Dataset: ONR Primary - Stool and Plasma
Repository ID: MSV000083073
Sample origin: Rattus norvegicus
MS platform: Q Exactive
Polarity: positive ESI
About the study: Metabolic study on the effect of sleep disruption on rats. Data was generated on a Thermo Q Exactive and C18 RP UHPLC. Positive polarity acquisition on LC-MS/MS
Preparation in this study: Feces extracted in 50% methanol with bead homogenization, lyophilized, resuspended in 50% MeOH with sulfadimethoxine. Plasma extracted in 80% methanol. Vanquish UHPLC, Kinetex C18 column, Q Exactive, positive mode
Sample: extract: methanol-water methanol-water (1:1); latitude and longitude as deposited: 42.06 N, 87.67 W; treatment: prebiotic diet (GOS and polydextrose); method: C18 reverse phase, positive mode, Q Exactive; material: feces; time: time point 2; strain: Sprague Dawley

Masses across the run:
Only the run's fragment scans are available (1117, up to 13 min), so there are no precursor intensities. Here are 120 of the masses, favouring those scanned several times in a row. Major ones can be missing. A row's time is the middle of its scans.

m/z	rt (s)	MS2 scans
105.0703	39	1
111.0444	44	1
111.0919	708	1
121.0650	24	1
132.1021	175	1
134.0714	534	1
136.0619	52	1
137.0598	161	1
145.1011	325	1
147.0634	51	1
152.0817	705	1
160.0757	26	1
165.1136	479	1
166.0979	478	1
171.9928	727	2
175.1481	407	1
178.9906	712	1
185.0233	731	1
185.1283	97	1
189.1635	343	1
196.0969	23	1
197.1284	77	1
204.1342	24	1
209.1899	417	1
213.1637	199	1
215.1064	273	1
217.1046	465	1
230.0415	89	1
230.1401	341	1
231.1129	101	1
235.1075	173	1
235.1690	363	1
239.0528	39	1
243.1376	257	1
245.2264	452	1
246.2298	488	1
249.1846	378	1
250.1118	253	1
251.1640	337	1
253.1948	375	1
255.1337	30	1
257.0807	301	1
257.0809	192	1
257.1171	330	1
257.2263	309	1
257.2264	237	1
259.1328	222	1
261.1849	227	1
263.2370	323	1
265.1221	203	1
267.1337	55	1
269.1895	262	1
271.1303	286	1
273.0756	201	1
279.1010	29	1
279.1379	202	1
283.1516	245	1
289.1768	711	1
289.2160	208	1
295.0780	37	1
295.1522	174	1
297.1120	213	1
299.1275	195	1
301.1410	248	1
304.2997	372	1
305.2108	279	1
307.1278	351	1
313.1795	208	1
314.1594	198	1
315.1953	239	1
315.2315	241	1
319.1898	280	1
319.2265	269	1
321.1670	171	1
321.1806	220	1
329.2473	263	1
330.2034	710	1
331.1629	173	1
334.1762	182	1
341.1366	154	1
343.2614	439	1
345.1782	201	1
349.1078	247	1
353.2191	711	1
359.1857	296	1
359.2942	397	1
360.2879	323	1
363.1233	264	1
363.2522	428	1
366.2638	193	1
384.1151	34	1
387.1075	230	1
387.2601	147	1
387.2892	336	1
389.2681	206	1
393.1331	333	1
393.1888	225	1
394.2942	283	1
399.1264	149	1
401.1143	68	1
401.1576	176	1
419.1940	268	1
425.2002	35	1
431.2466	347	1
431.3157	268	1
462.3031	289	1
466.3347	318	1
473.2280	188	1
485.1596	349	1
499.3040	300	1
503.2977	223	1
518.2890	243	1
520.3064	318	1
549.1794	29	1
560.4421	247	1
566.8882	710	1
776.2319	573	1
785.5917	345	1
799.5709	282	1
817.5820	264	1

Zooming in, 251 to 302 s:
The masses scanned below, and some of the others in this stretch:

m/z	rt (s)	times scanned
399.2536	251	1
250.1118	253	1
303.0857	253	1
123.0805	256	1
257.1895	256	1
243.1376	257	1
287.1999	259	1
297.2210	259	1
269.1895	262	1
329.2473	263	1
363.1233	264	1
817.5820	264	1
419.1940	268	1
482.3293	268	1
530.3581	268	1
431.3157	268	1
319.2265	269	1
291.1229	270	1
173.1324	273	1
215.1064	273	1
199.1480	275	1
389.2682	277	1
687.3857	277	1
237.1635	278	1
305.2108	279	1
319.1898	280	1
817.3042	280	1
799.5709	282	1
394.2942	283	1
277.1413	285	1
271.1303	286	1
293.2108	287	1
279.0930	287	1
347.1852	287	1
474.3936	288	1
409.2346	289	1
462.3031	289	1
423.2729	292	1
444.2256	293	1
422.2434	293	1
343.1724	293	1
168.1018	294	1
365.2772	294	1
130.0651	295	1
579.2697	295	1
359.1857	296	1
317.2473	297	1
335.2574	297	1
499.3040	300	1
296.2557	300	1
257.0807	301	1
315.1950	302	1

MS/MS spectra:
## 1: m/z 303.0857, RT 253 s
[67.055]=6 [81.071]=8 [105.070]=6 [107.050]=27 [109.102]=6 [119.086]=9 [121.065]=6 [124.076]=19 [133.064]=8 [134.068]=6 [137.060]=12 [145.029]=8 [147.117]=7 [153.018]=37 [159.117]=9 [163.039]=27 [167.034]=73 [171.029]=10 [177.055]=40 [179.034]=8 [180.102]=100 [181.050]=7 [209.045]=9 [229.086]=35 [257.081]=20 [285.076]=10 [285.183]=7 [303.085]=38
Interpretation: The ion is C16H15O6+.
Peak formulas, by exact mass:
- m/z 303.085 precursor
- m/z 285.076 C16H13O5+ (loss of H2O)
- m/z 257.081 C15H13O4+ (loss of CH2O2)
- m/z 229.086 C14H13O3+ (loss of C2H2O3)
- m/z 209.045 C10H9O5+ (loss of C6H6O)
- m/z 181.050 C9H9O4+ (loss of C7H6O2)
- m/z 179.034 C9H7O4+ (loss of C7H8O2)
- m/z 177.055 C10H9O3+ (loss of C6H6O3)
- m/z 171.029 C7H7O5+ (loss of C9H8O)
- m/z 167.034 C8H7O4+ (loss of C8H8O2)
- m/z 163.039 C9H7O3+ (loss of C7H8O3)
- m/z 153.018 C7H5O4+ (loss of C9H10O2)
- m/z 145.029 C9H5O2+ (loss of C7H10O4)
- m/z 137.060 C8H9O2+ (loss of C8H6O4)
- m/z 133.064 C9H9O+ (loss of C7H6O5)
- m/z 121.065 C8H9O+ (loss of C8H6O5)
- m/z 119.086 C9H11+ (loss of C7H4O6)
- m/z 107.050 C7H7O+ (loss of C9H8O5)
- m/z 105.070 C8H9+ (loss of C8H6O6)
- m/z 81.071 C6H9+
- m/z 67.055 C5H7+

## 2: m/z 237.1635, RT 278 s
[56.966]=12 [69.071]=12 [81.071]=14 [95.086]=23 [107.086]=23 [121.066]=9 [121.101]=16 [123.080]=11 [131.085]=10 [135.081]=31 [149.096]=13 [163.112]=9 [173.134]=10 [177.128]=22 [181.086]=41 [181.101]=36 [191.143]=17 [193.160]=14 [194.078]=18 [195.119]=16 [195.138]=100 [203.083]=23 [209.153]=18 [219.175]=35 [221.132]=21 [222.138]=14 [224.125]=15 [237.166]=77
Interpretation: The ion is C18H21+. A better scan would help confirm this.

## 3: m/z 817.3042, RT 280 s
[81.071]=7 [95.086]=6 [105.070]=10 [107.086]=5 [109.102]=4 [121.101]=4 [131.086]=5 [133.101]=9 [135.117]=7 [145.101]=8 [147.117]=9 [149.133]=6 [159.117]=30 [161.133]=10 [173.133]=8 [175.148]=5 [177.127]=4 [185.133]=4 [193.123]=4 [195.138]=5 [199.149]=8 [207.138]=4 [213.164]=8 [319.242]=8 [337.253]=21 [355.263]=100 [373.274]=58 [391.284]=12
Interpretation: Fragments with one fitting formula: 173.133 C13H17+, 161.133 C12H17+, 159.117 C12H15+, 149.133 C11H17+, 147.117 C11H15+, 145.101 C11H13+, 135.117 C10H15+, 133.101 C10H13+, 107.086 C8H11+, 105.070 C8H9+, 95.086 C7H11+, 81.071 C6H9+.

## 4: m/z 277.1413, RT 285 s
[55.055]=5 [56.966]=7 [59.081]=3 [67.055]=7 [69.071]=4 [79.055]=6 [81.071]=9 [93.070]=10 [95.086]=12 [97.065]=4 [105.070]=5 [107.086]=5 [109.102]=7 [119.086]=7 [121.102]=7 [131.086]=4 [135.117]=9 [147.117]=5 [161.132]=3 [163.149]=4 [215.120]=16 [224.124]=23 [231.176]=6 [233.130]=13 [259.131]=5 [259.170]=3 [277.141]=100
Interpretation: Likely formula C14H22O4 ([M+Na]+, ion C14H22NaO4+). A better scan would help confirm this.
Peak formulas, by exact mass:
- m/z 277.141 precursor
- m/z 259.131 C14H20NaO3+ (loss of H2O)
- m/z 163.149 C12H19+ (loss of C2H3NaO4)
- m/z 161.132 C12H17+ (loss of C2H5NaO4)
- m/z 147.117 C11H15+ (loss of C3H7NaO4)
- m/z 135.117 C10H15+ (loss of C4H7NaO4)
- m/z 131.086 C10H11+
- m/z 121.102 C9H13+ (loss of C5H9NaO4)
- m/z 119.086 C9H11+ (loss of C5H11NaO4)
- m/z 109.102 C8H13+ (loss of C6H9NaO4)
- m/z 107.086 C8H11+ (loss of C6H11NaO4)
- m/z 105.070 C8H9+ (loss of C6H13NaO4)
- m/z 97.065 C6H9O+ (loss of C8H13NaO3)
- m/z 95.086 C7H11+ (loss of C7H11NaO4)
- m/z 93.070 C7H9+ (loss of C7H13NaO4)
- m/z 81.071 C6H9+ (loss of C8H13NaO4)
- m/z 79.055 C6H7+ (loss of C8H15NaO4)
- m/z 69.071 C5H9+
- m/z 67.055 C5H7+
- m/z 55.055 C4H7+

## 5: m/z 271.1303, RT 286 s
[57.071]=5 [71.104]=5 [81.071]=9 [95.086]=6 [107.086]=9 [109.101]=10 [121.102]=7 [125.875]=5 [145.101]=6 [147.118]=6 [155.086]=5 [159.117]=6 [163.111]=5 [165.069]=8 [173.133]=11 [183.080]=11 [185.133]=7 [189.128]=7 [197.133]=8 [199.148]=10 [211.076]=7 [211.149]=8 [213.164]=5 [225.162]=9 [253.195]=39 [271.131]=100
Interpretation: Best ion formula, uncertain: C15H20NaO3+.
Peak formulas, by exact mass:
- m/z 271.131 precursor
- m/z 197.133 C15H17+
- m/z 189.128 C13H17O+ (loss of C2H3NaO2)
- m/z 185.133 C14H17+ (loss of CH3NaO3)
- m/z 173.133 C13H17+ (loss of C2H3NaO3)
- m/z 163.111 C11H15O+ (loss of C4H5NaO2)
- m/z 159.117 C12H15+ (loss of C3H5NaO3)
- m/z 155.086 C12H11+
- m/z 147.118 C11H15+ (loss of C4H5NaO3)
- m/z 145.101 C11H13+ (loss of C4H7NaO3)
- m/z 121.102 C9H13+ (loss of C6H7NaO3)
- m/z 109.101 C8H13+ (loss of C7H7NaO3)
- m/z 107.086 C8H11+ (loss of C7H9NaO3)
- m/z 95.086 C7H11+ (loss of C8H9NaO3)
- m/z 81.071 C6H9+ (loss of C9H11NaO3)
- m/z 57.071 C4H9+

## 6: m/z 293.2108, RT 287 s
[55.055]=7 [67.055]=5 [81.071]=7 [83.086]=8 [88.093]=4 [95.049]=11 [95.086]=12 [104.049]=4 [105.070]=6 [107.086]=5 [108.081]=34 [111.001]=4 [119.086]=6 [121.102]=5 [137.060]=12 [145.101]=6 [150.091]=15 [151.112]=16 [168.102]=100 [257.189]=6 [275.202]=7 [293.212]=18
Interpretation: The ion is C18H29O3+. Some main peaks are unassigned, so the spectrum may be mixed.

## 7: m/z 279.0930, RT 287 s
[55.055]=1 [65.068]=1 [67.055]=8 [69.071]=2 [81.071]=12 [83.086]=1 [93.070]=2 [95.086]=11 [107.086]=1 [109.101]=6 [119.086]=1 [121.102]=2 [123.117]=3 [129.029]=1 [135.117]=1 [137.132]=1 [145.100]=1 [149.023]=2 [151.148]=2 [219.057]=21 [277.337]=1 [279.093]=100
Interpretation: The ion is C18H16OP+.

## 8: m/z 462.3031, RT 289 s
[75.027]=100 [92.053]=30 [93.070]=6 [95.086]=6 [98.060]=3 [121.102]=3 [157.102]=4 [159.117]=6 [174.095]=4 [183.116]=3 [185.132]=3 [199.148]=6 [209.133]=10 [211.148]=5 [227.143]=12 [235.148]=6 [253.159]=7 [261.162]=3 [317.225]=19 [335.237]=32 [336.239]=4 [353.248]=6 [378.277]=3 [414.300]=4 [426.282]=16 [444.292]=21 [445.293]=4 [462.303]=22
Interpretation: Tentatively CSCCNC(=O)CCC(C)C1CCC2C3C(=O)CC4CC(O)CCC4(C)C3CC(O)C12C (C27H45NO4S, [M+H-H2O]+).
Peak formulas, by exact mass:
- m/z 462.303 precursor
- m/z 426.282 C27H40NOS+ (loss of 2 H2O)
- m/z 353.248 C24H33O2+
- m/z 335.237 C24H31O+
- m/z 253.159 C18H21O+
- m/z 235.148 C18H19+
- m/z 227.143 C16H19O+
- m/z 211.148 C16H19+
- m/z 209.133 C16H17+
- m/z 199.148 C15H19+
- m/z 159.117 C12H15+
- m/z 95.086 C7H11+
- m/z 93.070 C7H9+
- m/z 92.053 C3H10NS+
- m/z 75.027 C3H7S+
Chance of each structure for C27H45NO4S [M+H-H2O]+:
- CSCCNC(=O)CCC(C)C1CCC2C3C(=O)CC4CC(O)CCC4(C)C3CC(O)C12C, p=56%
- other, p=44%

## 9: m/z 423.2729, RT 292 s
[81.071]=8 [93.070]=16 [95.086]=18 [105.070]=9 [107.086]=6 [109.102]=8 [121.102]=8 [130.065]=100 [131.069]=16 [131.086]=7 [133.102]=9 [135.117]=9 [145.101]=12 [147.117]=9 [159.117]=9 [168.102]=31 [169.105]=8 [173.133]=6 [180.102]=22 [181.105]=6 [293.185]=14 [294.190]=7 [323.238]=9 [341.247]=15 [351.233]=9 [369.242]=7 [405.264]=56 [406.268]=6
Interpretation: The ion is C24H39O6+. A better scan would help confirm this. Some main peaks are unassigned, so the spectrum may be mixed.

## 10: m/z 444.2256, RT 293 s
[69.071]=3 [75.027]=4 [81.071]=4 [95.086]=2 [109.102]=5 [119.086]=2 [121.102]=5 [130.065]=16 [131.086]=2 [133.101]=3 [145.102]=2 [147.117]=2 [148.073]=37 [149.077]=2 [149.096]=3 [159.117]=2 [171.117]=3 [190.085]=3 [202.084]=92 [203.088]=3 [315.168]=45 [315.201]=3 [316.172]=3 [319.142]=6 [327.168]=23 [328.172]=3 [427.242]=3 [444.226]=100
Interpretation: Best ion formula, uncertain: C25H31N3NaO3+.
Peak formulas, by exact mass:
- m/z 444.226 precursor
- m/z 327.168 C17H24N2NaO3+ (loss of C8H7N)
- m/z 319.142 C18H20N2NaO2+ (loss of C7H11NO)
- m/z 315.168 C16H24N2NaO3+ (loss of C9H7N)
- m/z 202.084 C10H13NNaO2+
- m/z 148.073 C7H11NNaO+
- m/z 130.065 C9H8N+
- m/z 121.102 C9H13+
- m/z 109.102 C8H13+
- m/z 81.071 C6H9+

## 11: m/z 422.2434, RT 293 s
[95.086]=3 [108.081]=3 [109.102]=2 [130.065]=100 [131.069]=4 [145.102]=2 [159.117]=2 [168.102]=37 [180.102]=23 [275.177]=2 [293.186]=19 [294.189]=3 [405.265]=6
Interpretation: Likely formula C25H31N3O3 ([M+H]+, ion C25H32N3O3+).
Peak formulas, by exact mass:
- m/z 293.186 C16H25N2O3+ (loss of C9H7N)
- m/z 180.102 C10H14NO2+
- m/z 168.102 C9H14NO2+
- m/z 130.065 C9H8N+

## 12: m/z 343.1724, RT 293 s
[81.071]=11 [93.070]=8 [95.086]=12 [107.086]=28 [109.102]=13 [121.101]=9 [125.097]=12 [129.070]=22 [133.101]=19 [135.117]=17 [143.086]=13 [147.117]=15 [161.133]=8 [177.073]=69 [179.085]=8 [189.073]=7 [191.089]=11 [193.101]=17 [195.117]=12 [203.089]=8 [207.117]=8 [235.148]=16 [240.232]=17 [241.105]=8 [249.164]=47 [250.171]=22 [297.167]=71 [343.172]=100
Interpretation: Best ion formula, uncertain: C21H27O2S+.
Peak formulas, by exact mass:
- m/z 343.172 precursor
- m/z 249.164 C19H21+ (loss of C2H6O2S)
- m/z 241.105 C16H17S+ (loss of C5H10O2)
- m/z 235.148 C18H19+ (loss of C3H8O2S)
- m/z 207.117 C16H15+ (loss of C5H12O2S)
- m/z 203.089 C13H15S+ (loss of C8H12O2)
- m/z 195.117 C15H15+ (loss of C6H12O2S)
- m/z 193.101 C15H13+ (loss of C6H14O2S)
- m/z 191.089 C12H15S+ (loss of C9H12O2)
- m/z 189.073 C12H13S+ (loss of C9H14O2)
- m/z 179.085 C14H11+ (loss of C7H16O2S)
- m/z 177.073 C11H13S+ (loss of C10H14O2)
- m/z 161.133 C12H17+ (loss of C9H10O2S)
- m/z 147.117 C11H15+ (loss of C10H12O2S)
- m/z 143.086 C11H11+
- m/z 135.117 C10H15+
- m/z 133.101 C10H13+
- m/z 129.070 C10H9+
- m/z 125.097 C8H13O+
- m/z 121.101 C9H13+
- m/z 109.102 C8H13+
- m/z 107.086 C8H11+
- m/z 95.086 C7H11+
- m/z 93.070 C7H9+
- m/z 81.071 C6H9+

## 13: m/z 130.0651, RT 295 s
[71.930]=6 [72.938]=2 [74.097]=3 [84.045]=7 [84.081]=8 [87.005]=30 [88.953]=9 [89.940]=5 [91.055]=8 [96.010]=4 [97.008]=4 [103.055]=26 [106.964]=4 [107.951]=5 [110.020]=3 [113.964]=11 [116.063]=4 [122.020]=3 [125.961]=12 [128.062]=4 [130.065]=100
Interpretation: Best ion formula, uncertain: C9H8N+. May be an in-source fragment.

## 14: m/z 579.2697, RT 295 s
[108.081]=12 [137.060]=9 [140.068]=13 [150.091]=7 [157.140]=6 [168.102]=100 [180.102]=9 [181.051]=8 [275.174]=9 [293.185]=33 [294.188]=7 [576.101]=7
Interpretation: Fragments with one fitting formula: 150.091 C9H12NO+, 108.081 C7H10N+.

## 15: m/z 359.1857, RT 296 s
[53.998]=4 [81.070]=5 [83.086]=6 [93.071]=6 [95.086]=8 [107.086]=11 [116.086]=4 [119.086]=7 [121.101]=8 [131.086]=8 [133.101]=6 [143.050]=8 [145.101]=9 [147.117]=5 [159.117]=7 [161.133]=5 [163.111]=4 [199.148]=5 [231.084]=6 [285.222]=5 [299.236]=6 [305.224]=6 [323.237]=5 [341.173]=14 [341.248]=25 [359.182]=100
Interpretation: Fragments with one fitting formula: 161.133 C12H17+, 159.117 C12H15+, 147.117 C11H15+, 145.101 C11H13+, 133.101 C10H13+, 131.086 C10H11+, 121.101 C9H13+, 119.086 C9H11+, 107.086 C8H11+, 95.086 C7H11+, 93.071 C7H9+, 83.086 C6H11+, 81.070 C6H9+.

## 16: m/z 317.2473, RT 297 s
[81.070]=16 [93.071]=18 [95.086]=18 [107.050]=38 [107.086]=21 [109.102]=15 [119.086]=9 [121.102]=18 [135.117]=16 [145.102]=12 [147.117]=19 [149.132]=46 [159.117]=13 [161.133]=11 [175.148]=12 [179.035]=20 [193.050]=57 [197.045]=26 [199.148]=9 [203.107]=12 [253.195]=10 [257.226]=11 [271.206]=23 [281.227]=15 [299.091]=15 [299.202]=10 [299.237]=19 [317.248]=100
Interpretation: The ion is C21H33O2+.
Peak formulas, by exact mass:
- m/z 317.248 precursor
- m/z 299.237 C21H31O+ (loss of H2O)
- m/z 281.227 C21H29+ (loss of 2 H2O)
- m/z 271.206 C19H27O+ (loss of C2H6O)
- m/z 253.195 C19H25+
- m/z 203.107 C13H15O2+ (loss of C8H18)
- m/z 199.148 C15H19+ (loss of C6H14O2)
- m/z 175.148 C13H19+ (loss of C8H14O2)
- m/z 161.133 C12H17+ (loss of C9H16O2)
- m/z 159.117 C12H15+ (loss of C9H18O2)
- m/z 149.132 C11H17+ (loss of C10H16O2)
- m/z 147.117 C11H15+ (loss of C10H18O2)
- m/z 145.102 C11H13+ (loss of C10H20O2)
- m/z 135.117 C10H15+ (loss of C11H18O2)
- m/z 121.102 C9H13+ (loss of C12H20O2)
- m/z 119.086 C9H11+ (loss of C12H22O2)
- m/z 109.102 C8H13+
- m/z 107.086 C8H11+
- m/z 107.050 C7H7O+
- m/z 95.086 C7H11+
- m/z 93.071 C7H9+
- m/z 81.070 C6H9+
Chance of each structure:
- 5beta-pregnan-3,20-dione, CC(=O)C1CCC2C3CCC4CC(=O)CCC4(C)C3CCC12C as [M+H]+, p=14%
- CC(=O)C1(O)CCC2C3CCC4CC(O)CCC4(C)C3CCC21C as [M+H-H2O]+, p=3%
- CC12CCCCC1CCC1C2CCC2(C)C1CCC21CC(=O)O1 as [M+H]+, p=3%
- other, p=80%

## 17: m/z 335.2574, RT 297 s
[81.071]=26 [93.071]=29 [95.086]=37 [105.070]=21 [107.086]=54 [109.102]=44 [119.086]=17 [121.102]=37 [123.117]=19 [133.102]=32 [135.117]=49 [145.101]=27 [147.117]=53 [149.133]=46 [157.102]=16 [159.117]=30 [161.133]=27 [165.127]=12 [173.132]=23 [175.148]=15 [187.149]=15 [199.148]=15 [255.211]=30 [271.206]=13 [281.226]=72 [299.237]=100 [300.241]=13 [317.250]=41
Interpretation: Tentative: 11-Keto-pregnanediol (C21H34O3, [M+H]+), CC(O)C1CCC2C3CCC4CC(O)CCC4(C)C3C(=O)CC12C, or a close isomer.
Peak formulas, by exact mass:
- m/z 299.237 C21H31O+ (loss of 2 H2O)
- m/z 281.226 C21H29+ (loss of 3 H2O)
- m/z 255.211 C19H27+
- m/z 187.149 C14H19+ (loss of C7H16O3)
- m/z 175.148 C13H19+ (loss of C8H16O3)
- m/z 173.132 C13H17+ (loss of C8H18O3)
- m/z 161.133 C12H17+ (loss of C9H18O3)
- m/z 159.117 C12H15+ (loss of C9H20O3)
- m/z 157.102 C12H13+
- m/z 149.133 C11H17+ (loss of C10H18O3)
- m/z 147.117 C11H15+ (loss of C10H20O3)
- m/z 145.101 C11H13+ (loss of C10H22O3)
- m/z 135.117 C10H15+
- m/z 133.102 C10H13+
- m/z 123.117 C9H15+
- m/z 121.102 C9H13+
- m/z 119.086 C9H11+
- m/z 109.102 C8H13+
- m/z 107.086 C8H11+
- m/z 105.070 C8H9+
- m/z 95.086 C7H11+

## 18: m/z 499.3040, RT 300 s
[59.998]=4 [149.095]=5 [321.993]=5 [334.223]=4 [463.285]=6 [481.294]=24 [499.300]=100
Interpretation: Neutral losses: H2O to 481.294, 2 H2O to 463.285.

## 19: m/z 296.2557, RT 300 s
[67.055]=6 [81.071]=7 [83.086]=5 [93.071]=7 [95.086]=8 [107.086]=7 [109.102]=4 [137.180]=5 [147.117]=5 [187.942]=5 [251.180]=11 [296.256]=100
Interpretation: Best ion formula, uncertain: C16H35NNaO2+. This ion alone may not settle the call.
Peak formulas, by exact mass:
- m/z 296.256 precursor
- m/z 109.102 C8H13+
- m/z 107.086 C8H11+
- m/z 95.086 C7H11+
- m/z 93.071 C7H9+
- m/z 83.086 C6H11+
- m/z 81.071 C6H9+
- m/z 67.055 C5H7+

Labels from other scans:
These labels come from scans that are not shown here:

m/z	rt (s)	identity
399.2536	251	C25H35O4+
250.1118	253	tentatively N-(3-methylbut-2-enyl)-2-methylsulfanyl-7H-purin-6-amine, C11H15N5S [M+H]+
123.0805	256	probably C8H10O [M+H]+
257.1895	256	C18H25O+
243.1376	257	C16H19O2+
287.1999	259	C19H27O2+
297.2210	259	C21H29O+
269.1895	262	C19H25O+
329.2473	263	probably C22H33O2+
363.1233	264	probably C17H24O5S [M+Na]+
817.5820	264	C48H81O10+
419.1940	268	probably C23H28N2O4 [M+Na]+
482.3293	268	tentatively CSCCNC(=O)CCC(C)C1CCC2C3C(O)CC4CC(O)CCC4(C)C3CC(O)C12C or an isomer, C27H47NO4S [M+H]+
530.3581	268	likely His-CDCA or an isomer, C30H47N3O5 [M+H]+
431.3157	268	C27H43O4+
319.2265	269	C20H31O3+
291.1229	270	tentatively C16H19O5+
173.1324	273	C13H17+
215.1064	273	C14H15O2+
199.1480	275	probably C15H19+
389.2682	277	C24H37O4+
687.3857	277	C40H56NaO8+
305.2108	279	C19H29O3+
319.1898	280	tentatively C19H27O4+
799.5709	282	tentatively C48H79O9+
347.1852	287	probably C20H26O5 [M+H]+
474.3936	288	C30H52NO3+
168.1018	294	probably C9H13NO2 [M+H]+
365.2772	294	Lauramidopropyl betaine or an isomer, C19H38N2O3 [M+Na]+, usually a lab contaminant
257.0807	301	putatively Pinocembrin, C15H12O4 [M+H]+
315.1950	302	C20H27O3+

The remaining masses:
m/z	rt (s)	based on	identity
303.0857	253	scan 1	C16H15O6+
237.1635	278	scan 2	probably C18H21+
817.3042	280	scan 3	unknown
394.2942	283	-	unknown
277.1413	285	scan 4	probably C14H22O4 [M+Na]+
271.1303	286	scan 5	tentatively C15H20NaO3+
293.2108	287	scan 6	probably C18H29O3+ (the spectrum may be mixed)
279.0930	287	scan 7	probably C18H16OP+
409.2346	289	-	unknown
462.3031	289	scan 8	tentatively CSCCNC(=O)CCC(C)C1CCC2C3C(=O)CC4CC(O)CCC4(C)C3CC(O)C12C, C27H45NO4S [M+H-H2O]+
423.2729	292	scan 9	probably C24H39O6+ (the spectrum may be mixed)
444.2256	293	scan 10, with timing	probably [M+Na]+ of the molecule that gives 422.2434 (C25H31N3O3)
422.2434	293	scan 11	probably C25H31N3O3 [M+H]+
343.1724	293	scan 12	tentatively C21H27O2S+
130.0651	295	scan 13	tentatively C9H8N+
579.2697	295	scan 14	unknown
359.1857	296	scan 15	unknown
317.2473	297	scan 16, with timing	probably [M+H-H2O]+ of the molecule that gives 335.2574 (tentatively 11-Keto-pregnanediol or an isomer)
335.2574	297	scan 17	tentatively 11-Keto-pregnanediol or an isomer, C21H34O3 [M+H]+
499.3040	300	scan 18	unknown
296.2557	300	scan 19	tentatively C16H35NNaO2+

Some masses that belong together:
- At 293 s, 2 masses probably come from one molecule, C25H31N3O3: 422.2434 [M+H]+ and 444.2256 [M+Na]+.
- At 297 s, 2 masses probably come from one molecule, tentatively 11-Keto-pregnanediol or an isomer (C21H34O3): 335.2574 [M+H]+ and 317.2473 [M+H-H2O]+.